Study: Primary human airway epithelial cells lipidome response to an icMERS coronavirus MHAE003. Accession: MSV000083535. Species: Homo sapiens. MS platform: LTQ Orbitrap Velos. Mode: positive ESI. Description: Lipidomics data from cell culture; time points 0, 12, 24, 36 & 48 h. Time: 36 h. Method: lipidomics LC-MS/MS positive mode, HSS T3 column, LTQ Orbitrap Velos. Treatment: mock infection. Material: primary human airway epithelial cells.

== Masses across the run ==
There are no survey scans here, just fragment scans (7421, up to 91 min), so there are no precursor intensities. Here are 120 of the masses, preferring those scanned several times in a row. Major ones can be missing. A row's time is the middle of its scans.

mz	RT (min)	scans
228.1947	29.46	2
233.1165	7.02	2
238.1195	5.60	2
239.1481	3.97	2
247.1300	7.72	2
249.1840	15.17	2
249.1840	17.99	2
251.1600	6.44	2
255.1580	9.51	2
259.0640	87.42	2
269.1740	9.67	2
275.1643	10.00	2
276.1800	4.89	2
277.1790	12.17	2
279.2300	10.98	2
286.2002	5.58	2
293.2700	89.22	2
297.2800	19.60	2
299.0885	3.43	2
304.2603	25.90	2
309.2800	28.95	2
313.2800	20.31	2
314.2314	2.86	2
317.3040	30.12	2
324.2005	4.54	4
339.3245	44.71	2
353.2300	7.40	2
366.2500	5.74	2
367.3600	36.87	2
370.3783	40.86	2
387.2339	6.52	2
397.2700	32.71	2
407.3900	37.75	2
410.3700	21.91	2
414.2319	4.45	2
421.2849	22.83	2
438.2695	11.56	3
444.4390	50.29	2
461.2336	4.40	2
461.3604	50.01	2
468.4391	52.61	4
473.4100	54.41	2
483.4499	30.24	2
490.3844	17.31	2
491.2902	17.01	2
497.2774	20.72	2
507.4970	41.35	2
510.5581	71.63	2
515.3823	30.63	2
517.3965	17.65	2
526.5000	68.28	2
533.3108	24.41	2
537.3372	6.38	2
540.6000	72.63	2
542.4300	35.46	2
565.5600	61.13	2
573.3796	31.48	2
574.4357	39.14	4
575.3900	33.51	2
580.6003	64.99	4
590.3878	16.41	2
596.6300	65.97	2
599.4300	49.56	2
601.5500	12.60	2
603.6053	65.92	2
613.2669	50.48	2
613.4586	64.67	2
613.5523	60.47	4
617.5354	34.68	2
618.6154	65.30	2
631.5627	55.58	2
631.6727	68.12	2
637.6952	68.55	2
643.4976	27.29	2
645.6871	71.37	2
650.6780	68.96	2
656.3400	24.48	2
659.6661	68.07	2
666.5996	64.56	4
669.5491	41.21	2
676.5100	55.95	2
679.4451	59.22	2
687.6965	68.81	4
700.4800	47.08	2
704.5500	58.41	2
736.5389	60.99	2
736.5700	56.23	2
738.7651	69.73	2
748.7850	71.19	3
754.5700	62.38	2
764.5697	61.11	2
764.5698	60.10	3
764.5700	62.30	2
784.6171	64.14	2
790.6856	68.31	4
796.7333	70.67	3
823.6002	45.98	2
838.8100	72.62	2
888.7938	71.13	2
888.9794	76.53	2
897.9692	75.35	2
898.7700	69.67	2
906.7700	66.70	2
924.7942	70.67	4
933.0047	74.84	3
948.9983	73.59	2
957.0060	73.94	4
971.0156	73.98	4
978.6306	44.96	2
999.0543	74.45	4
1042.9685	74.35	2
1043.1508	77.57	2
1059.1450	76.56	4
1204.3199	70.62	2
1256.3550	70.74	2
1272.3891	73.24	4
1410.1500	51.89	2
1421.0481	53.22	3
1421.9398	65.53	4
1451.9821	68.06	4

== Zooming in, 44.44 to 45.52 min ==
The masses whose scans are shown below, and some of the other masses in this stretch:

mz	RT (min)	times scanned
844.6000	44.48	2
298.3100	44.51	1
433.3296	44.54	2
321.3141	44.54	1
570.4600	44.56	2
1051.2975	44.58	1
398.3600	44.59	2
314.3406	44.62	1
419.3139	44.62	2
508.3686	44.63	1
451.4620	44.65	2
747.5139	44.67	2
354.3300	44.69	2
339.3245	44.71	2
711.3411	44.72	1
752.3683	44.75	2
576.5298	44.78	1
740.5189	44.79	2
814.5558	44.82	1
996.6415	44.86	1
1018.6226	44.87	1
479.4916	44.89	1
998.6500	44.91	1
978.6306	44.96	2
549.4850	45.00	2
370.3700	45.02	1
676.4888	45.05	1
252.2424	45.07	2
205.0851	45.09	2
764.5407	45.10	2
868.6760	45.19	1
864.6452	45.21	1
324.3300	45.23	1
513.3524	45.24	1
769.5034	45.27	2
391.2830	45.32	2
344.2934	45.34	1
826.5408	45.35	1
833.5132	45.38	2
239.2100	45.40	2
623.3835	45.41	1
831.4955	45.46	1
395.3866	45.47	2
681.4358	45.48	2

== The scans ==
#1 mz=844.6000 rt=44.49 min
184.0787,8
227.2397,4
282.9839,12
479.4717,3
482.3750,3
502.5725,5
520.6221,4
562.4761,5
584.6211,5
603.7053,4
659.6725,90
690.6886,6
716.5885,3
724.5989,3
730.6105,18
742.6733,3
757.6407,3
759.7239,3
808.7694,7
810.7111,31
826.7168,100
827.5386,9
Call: Ion formula probably C46H87NO10P+. This scan alone may not settle the call.

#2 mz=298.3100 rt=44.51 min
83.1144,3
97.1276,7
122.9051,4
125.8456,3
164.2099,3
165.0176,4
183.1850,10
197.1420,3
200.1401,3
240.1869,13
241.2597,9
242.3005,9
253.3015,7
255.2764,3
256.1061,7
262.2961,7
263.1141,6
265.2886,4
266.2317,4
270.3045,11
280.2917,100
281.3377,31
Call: Ion formula probably C19H40NO+. This scan alone may not settle the call.

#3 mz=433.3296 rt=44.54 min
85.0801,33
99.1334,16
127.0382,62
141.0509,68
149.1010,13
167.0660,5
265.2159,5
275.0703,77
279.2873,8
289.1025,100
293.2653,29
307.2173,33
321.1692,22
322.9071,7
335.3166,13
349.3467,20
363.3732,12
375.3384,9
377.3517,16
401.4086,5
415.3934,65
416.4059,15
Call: Ion formula probably C27H45O4+. This scan alone may not settle the call. Some main peaks are unassigned, so the spectrum may be mixed.

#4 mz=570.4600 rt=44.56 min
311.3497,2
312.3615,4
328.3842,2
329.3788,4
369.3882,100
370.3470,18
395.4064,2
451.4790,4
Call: Ion formula probably C33H62NO6+. What was isolated is the M+2 isotope of that ion.

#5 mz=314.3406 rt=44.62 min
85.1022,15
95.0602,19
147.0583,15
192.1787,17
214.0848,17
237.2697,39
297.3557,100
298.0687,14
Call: Ion formula probably C20H44NO+. This scan alone may not settle the call.

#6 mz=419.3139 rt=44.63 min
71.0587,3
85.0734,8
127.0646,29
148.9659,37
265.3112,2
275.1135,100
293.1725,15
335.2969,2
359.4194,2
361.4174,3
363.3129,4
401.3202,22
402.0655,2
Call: The ion is C26H43O4+. This scan alone may not settle the call. Some main peaks are unassigned, so the spectrum may be mixed.

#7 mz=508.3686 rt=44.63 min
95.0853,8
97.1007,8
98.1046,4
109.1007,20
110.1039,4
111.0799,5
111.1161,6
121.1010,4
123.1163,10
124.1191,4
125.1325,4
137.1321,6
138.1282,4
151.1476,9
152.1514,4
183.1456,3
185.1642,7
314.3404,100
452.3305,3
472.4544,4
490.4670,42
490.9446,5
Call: By mass alone: 151.1476 C11H19+, 137.1321 C10H17+, 123.1163 C9H15+, 111.1161 C8H15+, 109.1007 C8H13+, 97.1007 C7H13+, 95.0853 C7H11+. No confident formula. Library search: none.

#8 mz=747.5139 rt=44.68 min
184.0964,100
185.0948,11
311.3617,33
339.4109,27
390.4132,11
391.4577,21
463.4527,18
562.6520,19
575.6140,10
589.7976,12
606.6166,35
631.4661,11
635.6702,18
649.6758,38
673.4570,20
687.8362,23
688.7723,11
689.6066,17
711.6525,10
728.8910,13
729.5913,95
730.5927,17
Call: Ion formula probably C40H76O10P+. This ion alone may not settle the call. Some main peaks are unassigned, so the spectrum may be mixed.

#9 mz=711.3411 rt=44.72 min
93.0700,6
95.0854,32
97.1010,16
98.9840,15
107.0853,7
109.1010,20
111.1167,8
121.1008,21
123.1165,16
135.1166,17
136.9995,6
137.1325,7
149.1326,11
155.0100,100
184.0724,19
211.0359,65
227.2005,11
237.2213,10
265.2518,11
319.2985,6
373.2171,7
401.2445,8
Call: By mass alone: 149.1326 C11H17+, 137.1325 C10H17+, 135.1166 C10H15+, 123.1165 C9H15+, 121.1008 C9H13+, 111.1167 C8H15+, 109.1010 C8H13+, 107.0853 C8H11+, 97.1010 C7H13+, 95.0854 C7H11+, 93.0700 C7H9+. No confident formula. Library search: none.

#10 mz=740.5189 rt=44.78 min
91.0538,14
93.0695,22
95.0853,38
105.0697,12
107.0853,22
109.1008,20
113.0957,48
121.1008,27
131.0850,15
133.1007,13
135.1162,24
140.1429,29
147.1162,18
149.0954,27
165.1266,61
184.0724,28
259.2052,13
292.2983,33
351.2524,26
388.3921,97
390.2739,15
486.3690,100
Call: The ion is C41H75NO8P+. Confidence 1.00. Class: Glycerophospholipids.
Fragment ions: m/z 91.0538 C7H7+; m/z 93.0695 C7H9+; m/z 95.0853 C7H11+; m/z 105.0697 C8H9+; m/z 107.0853 C8H11+; m/z 109.1008 C8H13+; m/z 113.0957 C7H13O+; m/z 121.1008 C9H13+; m/z 131.0850 C10H11+; m/z 133.1007 C10H13+; m/z 135.1162 C10H15+; m/z 140.1429 C9H18N+; m/z 147.1162 C11H15+; m/z 149.0954 C10H13O+; m/z 165.1266 C11H17O+; m/z 184.0724 C5H15NO4P+; m/z 259.2052 C18H27O+; m/z 292.2983 C20H38N+; m/z 351.2524 C21H35O4+; m/z 388.3921 C27H50N+; m/z 390.2739 C20H41NO4P+; m/z 486.3690 C27H53NO4P+

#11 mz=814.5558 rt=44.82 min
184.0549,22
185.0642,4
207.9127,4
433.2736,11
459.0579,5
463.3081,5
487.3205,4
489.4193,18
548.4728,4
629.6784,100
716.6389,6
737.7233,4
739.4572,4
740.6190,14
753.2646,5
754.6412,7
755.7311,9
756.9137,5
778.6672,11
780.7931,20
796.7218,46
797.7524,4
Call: Ion formula probably C44H81NO10P+. Some main peaks are unassigned, so the spectrum may be mixed.

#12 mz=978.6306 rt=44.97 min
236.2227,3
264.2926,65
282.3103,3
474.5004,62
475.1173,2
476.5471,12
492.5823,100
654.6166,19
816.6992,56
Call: The ion is C50H92NO17+. This scan alone may not settle the call. Some main peaks are unassigned, so the spectrum may be mixed.

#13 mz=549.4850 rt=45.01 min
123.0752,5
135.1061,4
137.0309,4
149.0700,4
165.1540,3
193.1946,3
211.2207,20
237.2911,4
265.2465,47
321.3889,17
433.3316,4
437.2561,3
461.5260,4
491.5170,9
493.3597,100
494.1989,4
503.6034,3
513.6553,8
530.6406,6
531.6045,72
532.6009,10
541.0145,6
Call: The ion is C35H65O4+. This scan alone may not settle the call. Some main peaks are unassigned, so the spectrum may be mixed.

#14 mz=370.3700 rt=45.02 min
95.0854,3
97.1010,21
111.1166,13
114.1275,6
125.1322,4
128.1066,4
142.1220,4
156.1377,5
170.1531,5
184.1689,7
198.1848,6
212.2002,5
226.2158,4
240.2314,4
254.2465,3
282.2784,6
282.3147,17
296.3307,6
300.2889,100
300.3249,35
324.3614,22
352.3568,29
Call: By mass alone: 114.1275 C7H16N+, 111.1166 C8H15+, 97.1010 C7H13+. No confident formula. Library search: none.

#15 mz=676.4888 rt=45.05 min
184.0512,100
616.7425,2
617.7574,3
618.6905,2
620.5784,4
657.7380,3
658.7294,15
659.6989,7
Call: Formula candidates: C36H71NO8P+, score 0.17. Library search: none.

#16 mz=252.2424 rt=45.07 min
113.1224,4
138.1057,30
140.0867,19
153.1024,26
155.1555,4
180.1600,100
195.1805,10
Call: The ion is C15H30N3+. This scan alone may not settle the call. Some main peaks are unassigned, so the spectrum may be mixed.

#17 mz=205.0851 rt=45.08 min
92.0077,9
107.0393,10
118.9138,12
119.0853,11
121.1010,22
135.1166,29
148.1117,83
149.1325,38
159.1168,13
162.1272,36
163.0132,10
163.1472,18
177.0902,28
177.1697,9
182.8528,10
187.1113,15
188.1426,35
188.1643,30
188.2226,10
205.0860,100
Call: Ion formula probably C12H13O3+. The call may need more than this one scan.

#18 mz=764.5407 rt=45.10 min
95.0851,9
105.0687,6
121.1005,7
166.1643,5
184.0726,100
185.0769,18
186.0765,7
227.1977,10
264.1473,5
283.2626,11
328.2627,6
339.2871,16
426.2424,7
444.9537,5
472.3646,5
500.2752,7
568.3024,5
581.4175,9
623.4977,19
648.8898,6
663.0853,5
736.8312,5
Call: Ion formula probably C40H79NO10P+. Confidence 0.80. Class: Glycerophospholipids.
Fragment ions: m/z 95.0851 C7H11+; m/z 105.0687 C8H9+; m/z 121.1005 C9H13+; m/z 184.0726 C5H15NO4P+; m/z 283.2626 C18H35O2+; m/z 328.2627 C22H34NO+; m/z 339.2871 C21H39O3+; m/z 472.3646 C26H50NO6+; m/z 581.4175 C30H62O8P+; m/z 623.4977 C34H72O7P+

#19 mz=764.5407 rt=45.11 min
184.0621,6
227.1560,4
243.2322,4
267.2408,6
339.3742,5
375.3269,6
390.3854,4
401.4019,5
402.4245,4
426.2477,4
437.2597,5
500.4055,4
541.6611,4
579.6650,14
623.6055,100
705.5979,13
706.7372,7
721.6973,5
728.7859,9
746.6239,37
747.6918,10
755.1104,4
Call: Ion formula probably C40H79NO10P+. Some main peaks are unassigned, so the spectrum may be mixed.

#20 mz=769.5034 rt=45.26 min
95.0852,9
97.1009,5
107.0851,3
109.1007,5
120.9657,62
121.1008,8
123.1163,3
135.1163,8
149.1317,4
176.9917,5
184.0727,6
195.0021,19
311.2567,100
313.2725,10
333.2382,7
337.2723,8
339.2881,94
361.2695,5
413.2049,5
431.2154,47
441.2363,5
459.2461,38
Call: By mass alone: 135.1163 C10H15+, 121.1008 C9H13+, 109.1007 C8H13+, 97.1009 C7H13+, 95.0852 C7H11+. No confident formula. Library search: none.

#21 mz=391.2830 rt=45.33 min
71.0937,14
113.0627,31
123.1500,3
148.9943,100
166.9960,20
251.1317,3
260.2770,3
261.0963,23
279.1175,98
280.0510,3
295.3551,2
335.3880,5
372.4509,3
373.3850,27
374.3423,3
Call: Ion formula probably C24H39O4+. Some main peaks are unassigned, so the spectrum may be mixed.

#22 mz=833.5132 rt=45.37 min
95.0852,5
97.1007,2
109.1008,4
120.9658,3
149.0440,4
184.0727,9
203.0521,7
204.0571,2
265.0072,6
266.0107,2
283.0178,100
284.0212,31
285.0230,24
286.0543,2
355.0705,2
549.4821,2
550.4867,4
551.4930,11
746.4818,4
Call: Ion formula probably C41H79NaO13P+. Confidence 0.54. Class: Glycerophospholipids.
Fragment ions: m/z 95.0852 C7H11+; m/z 203.0521 C6H12NaO6+; m/z 265.0072 C6H11NaO8P+; m/z 283.0178 C6H13NaO9P+

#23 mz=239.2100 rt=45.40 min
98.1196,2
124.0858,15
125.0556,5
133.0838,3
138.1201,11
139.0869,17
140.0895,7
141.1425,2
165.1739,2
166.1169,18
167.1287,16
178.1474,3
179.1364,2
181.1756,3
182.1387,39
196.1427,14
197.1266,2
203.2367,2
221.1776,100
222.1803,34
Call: The ion is C14H27N2O+. This scan alone may not settle the call.

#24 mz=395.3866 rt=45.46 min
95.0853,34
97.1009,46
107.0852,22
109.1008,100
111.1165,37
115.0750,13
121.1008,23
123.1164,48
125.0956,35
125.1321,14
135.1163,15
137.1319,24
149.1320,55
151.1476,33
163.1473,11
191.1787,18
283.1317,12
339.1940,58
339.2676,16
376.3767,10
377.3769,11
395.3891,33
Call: Likely formula C26H50O2 ([M+H]+, ion C26H51O2+). Confidence 0.77.
Fragment ions: m/z 95.0853 C7H11+; m/z 97.1009 C7H13+; m/z 107.0852 C8H11+; m/z 109.1008 C8H13+; m/z 111.1165 C8H15+; m/z 115.0750 C6H11O2+; m/z 121.1008 C9H13+; m/z 123.1164 C9H15+; m/z 125.0956 C8H13O+; m/z 125.1321 C9H17+; m/z 135.1163 C10H15+; m/z 137.1319 C10H17+; m/z 149.1320 C11H17+; m/z 151.1476 C11H19+; m/z 163.1473 C12H19+; m/z 191.1787 C14H23+; m/z 377.3769 C26H49O+ (H2O lost); m/z 395.3891 C26H51O2+ precursor

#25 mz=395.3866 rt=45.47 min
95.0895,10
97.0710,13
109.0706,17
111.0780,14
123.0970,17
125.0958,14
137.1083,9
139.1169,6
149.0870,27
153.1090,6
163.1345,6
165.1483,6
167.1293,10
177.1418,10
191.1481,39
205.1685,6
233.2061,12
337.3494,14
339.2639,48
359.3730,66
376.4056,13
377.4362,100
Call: The ion is C26H51O2+. This scan alone may not settle the call. Some main peaks are unassigned, so the spectrum may be mixed.

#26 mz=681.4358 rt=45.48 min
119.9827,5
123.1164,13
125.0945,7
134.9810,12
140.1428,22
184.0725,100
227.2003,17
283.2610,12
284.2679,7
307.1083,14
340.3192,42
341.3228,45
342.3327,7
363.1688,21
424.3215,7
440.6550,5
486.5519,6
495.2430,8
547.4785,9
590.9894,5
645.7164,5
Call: By mass alone: 140.1428 C9H18N+, 123.1164 C9H15+. No confident formula. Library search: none.

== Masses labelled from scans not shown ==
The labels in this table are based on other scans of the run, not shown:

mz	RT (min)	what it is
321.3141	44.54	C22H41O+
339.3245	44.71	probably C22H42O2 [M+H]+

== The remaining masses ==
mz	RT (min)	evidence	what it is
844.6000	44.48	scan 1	tentatively C46H87NO10P+
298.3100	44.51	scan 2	tentatively C19H40NO+
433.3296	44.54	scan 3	tentatively C27H45O4+ (the spectrum may be mixed)
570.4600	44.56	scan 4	perhaps an isotope peak of C33H62NO6+
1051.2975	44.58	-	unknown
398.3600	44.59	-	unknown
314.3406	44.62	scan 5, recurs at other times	tentatively C20H44NO+ (perhaps background, or a peak's tail)
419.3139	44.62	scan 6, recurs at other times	probably C26H43O4+ (the spectrum may be mixed) (perhaps background, or a peak's tail)
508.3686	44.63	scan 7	unknown
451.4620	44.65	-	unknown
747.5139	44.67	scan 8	tentatively C40H76O10P+ (the spectrum may be mixed)
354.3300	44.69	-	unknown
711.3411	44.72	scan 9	unknown
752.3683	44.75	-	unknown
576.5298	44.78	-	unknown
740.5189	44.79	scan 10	C41H75NO8P+
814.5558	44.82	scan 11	tentatively C44H81NO10P+ (the spectrum may be mixed)
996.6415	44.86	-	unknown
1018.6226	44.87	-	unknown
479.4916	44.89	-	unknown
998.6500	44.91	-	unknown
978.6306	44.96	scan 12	probably C50H92NO17+ (the spectrum may be mixed)
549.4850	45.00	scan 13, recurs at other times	probably C35H65O4+ (the spectrum may be mixed) (perhaps background, or a peak's tail)
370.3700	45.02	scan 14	unknown
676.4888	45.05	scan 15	unknown
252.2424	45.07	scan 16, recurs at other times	probably C15H30N3+ (the spectrum may be mixed) (perhaps background, or a peak's tail)
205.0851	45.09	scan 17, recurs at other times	tentatively C12H13O3+ (perhaps background, or a peak's tail)
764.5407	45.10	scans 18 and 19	tentatively C40H79NO10P+
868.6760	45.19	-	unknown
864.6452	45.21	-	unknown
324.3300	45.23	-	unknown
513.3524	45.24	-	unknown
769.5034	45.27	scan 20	unknown
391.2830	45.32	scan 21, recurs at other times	tentatively C24H39O4+ (the spectrum may be mixed) (perhaps background, or a peak's tail)
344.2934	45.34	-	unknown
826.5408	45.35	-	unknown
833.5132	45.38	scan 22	tentatively C41H79NaO13P+
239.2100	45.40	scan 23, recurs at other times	probably C14H27N2O+ (perhaps background, or a peak's tail)
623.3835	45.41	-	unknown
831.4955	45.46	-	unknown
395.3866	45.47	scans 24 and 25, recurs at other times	probably C26H50O2 [M+H]+ (perhaps background, or a peak's tail)
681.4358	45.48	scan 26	unknown